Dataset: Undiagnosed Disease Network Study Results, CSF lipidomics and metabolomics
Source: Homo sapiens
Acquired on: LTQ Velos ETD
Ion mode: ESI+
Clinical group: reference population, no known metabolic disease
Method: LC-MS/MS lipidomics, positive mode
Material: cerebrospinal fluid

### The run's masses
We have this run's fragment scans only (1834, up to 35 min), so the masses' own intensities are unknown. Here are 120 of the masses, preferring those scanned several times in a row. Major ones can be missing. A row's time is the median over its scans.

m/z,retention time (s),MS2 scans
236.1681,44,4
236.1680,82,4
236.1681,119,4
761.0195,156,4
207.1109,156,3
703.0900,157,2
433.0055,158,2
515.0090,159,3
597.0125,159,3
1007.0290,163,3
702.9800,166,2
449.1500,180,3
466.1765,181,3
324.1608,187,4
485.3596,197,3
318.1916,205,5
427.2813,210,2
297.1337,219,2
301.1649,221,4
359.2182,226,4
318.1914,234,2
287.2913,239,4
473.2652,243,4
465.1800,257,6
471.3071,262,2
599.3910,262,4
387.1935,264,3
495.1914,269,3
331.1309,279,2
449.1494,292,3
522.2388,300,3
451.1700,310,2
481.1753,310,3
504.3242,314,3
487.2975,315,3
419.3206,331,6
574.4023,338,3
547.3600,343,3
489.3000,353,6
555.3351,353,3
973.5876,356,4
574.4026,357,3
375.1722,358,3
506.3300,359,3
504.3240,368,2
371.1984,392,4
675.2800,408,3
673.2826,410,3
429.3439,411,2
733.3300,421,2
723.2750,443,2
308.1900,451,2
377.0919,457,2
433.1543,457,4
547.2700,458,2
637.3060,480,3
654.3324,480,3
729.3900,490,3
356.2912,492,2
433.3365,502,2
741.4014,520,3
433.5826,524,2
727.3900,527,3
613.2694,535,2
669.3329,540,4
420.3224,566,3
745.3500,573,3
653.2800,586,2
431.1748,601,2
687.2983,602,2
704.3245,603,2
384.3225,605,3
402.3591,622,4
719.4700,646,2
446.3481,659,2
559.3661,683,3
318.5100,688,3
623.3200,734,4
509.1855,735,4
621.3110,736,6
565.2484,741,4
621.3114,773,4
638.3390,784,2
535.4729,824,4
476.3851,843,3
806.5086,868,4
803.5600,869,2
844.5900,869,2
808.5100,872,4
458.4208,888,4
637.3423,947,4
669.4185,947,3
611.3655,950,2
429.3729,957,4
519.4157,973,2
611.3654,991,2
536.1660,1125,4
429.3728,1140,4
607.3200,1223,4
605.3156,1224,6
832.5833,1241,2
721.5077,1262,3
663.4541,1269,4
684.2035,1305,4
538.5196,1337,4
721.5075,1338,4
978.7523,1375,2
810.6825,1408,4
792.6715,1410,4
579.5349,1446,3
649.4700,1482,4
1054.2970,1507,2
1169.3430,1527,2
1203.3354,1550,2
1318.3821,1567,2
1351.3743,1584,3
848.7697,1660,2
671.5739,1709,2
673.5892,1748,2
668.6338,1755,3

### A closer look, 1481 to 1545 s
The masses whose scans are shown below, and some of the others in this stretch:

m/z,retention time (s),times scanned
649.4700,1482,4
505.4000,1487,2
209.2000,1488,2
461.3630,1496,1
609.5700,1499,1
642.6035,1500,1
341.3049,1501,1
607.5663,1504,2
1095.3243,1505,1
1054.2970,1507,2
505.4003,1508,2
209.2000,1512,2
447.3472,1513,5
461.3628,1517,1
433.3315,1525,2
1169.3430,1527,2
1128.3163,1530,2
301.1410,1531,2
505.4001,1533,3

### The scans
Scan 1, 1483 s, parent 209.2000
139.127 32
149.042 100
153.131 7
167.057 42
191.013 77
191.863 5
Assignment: Reads as siloxane background ion. Estimated probability 0.95.

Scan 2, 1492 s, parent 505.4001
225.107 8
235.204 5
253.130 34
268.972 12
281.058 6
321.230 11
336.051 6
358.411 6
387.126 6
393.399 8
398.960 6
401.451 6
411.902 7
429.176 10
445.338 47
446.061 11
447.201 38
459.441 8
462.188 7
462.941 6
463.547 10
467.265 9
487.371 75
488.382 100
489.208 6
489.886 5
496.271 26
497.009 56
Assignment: Ion formula probably C30H53N2O4+. A better scan would help confirm this.

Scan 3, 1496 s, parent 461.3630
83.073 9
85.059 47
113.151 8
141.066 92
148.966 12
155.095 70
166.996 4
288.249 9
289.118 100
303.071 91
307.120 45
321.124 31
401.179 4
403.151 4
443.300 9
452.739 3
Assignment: Ion formula C29H49O4+; adduct and structure open. A better scan would help confirm this. Much of the strong signal is not assigned to this ion.

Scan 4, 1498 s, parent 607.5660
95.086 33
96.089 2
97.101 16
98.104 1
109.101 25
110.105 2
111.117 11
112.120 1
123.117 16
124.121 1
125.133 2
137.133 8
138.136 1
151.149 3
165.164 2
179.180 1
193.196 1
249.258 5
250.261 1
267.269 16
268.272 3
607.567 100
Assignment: Ion formula C39H75O4+; adduct and structure open. Estimated probability 1.00. Likely class: Glycerolipids.
Fragment ions: 607.567 = precursor; 267.269 = C18H35O+; 249.258 = C18H33+; 179.180 = C13H23+; 165.164 = C12H21+; 151.149 = C11H19+; 137.133 = C10H17+; 125.133 = C9H17+; 123.117 = C9H15+; 111.117 = C8H15+; 109.101 = C8H13+; 97.101 = C7H13+; 95.086 = C7H11+

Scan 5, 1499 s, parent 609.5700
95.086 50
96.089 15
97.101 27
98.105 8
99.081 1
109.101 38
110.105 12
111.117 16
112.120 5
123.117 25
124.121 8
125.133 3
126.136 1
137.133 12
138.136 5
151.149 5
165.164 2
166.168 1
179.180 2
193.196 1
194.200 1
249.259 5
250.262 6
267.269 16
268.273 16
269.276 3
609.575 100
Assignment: Ranked ion formulas (unconfirmed): C41H73N2O+ 0.13. Low-mass fragments fit 151.149 C11H19+, 137.133 C10H17+, 125.133 C9H17+, 123.117 C9H15+, 111.117 C8H15+, 109.101 C8H13+, 97.101 C7H13+, 95.086 C7H11+.

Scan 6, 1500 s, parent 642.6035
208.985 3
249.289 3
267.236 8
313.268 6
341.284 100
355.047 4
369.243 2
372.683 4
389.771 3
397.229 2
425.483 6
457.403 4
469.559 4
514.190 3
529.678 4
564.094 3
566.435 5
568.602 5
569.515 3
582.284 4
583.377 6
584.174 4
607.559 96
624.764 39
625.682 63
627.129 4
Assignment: Ion formula probably C39H80NO5+.

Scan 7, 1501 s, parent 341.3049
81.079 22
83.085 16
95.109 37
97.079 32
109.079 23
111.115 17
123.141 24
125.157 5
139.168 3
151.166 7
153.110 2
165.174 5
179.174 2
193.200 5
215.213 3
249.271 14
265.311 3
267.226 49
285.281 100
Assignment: Ion formula probably C21H41O3+.

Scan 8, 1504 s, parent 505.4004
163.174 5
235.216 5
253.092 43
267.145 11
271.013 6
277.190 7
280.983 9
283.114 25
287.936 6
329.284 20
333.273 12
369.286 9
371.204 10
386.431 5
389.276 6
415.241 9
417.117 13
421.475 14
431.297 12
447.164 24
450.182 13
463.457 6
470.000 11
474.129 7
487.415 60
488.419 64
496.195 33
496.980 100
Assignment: Ion formula probably C30H53N2O4+. A better scan would help confirm this.

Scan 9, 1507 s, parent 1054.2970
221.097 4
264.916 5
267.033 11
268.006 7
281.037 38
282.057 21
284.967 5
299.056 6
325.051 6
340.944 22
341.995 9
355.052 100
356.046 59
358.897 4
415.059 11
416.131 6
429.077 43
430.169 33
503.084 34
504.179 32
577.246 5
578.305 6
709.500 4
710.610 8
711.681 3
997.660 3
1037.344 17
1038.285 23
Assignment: Reads as siloxane background ion. A better scan would help confirm this. Estimated probability 0.93.

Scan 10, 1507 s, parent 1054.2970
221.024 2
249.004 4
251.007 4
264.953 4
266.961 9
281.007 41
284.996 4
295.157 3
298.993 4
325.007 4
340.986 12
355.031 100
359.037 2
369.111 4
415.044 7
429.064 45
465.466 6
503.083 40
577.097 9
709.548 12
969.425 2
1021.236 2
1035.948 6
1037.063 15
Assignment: Reads as siloxane background ion. A better scan would help confirm this. Estimated probability 0.93.

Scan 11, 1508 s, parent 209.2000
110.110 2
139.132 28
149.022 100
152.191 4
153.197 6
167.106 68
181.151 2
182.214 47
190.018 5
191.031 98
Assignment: Reads as siloxane background ion. A better scan would help confirm this. Estimated probability 0.84.

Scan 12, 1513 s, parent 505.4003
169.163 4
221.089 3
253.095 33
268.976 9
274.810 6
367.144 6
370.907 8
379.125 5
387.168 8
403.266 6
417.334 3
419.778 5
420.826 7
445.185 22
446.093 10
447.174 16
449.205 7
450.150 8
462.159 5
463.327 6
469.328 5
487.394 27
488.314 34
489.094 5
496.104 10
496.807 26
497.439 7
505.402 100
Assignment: Ion formula probably C30H53N2O4+. A better scan would help confirm this.

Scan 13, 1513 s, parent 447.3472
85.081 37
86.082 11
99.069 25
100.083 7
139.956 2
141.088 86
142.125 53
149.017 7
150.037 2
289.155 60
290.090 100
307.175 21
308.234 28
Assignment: Ion formula probably C28H47O4+. Much of the strong signal is not assigned to this ion.

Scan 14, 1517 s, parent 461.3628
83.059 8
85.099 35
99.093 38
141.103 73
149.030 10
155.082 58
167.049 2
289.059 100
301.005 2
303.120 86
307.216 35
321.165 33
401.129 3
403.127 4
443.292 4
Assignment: Ion formula C29H49O4+; adduct and structure open. A better scan would help confirm this. Much of the strong signal is not assigned to this ion.

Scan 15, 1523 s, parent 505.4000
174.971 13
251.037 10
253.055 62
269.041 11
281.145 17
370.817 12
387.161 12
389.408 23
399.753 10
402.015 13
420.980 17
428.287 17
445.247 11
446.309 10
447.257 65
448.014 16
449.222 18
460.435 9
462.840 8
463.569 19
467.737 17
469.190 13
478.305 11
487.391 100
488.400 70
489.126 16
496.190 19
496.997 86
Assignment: Ion formula probably C30H53N2O4+.

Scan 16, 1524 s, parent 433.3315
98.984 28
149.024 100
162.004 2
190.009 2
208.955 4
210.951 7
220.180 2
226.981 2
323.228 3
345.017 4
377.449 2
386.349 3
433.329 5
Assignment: Ion formula probably C27H45O4+. Estimated probability 0.58.
Fragment ions: 433.329 = precursor; 149.024 = C8H5O3+
Possible structures for C27H44O4 [M+H]+ (probability): 2-O-decyl 1-O-nonyl benzene-1,2-dicarboxylate, CCCCCCCCCCOC(=O)c1ccccc1C(=O)OCCCCCCCCC, p=0.16; something else, p=0.84

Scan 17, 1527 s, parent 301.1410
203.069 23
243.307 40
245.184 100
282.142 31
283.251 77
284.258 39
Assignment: Ion formula probably C16H22NaO4+. A better scan would help confirm this.

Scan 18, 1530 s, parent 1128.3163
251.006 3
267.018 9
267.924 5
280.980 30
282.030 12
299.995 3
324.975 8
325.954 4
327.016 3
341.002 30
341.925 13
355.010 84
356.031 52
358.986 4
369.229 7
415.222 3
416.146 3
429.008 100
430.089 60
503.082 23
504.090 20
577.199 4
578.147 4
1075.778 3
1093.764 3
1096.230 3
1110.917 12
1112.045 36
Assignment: Reads as siloxane background ion. A better scan would help confirm this. Estimated probability 0.93.

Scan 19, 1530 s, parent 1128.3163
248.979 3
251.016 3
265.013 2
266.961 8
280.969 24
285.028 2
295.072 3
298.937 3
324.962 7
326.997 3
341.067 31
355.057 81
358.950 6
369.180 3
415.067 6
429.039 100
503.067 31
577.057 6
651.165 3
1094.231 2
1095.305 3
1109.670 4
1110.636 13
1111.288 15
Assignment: Reads as siloxane background ion. A better scan would help confirm this. Estimated probability 0.93.

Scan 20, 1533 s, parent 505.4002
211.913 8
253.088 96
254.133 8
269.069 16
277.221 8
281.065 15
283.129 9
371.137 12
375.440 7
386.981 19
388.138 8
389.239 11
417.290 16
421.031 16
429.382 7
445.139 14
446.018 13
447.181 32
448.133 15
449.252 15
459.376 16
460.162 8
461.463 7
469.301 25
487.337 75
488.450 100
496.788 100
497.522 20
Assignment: Ion formula probably C30H53N2O4+. A better scan would help confirm this. Much of the strong signal is not assigned to this ion.

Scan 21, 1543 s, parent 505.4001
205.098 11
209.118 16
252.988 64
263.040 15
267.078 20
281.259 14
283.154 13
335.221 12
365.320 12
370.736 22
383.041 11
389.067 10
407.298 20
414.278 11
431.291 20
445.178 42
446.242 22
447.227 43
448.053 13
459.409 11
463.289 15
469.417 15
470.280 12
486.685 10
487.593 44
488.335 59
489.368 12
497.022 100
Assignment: Ion formula probably C30H53N2O4+. A better scan would help confirm this.

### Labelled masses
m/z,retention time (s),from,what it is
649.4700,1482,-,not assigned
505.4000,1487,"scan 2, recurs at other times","tentatively C30H53N2O4+ (perhaps background, or a peak's tail)"
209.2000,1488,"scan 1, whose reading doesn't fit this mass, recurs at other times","not assigned (perhaps background, or a peak's tail)"
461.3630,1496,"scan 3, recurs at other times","probably C29H49O4+ (the spectrum may be mixed) (perhaps background, or a peak's tail)"
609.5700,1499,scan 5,not assigned
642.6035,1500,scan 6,tentatively C39H80NO5+
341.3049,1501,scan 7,tentatively C21H41O3+
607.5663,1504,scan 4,C39H75O4+
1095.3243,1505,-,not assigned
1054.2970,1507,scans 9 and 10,probably a siloxane background ion
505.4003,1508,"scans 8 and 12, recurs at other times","tentatively C30H53N2O4+ (perhaps background, or a peak's tail)"
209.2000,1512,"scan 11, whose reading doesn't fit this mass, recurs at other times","not assigned (perhaps background, or a peak's tail)"
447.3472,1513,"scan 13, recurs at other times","tentatively C28H47O4+ (the spectrum may be mixed) (perhaps background, or a peak's tail)"
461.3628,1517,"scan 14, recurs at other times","probably C29H49O4+ (the spectrum may be mixed) (perhaps background, or a peak's tail)"
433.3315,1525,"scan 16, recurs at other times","tentatively C27H45O4+ (perhaps background, or a peak's tail)"
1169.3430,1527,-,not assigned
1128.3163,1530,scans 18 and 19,probably a siloxane background ion
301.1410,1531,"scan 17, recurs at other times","tentatively C16H22NaO4+ (perhaps background, or a peak's tail)"
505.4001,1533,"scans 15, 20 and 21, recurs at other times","tentatively C30H53N2O4+ (perhaps background, or a peak's tail)"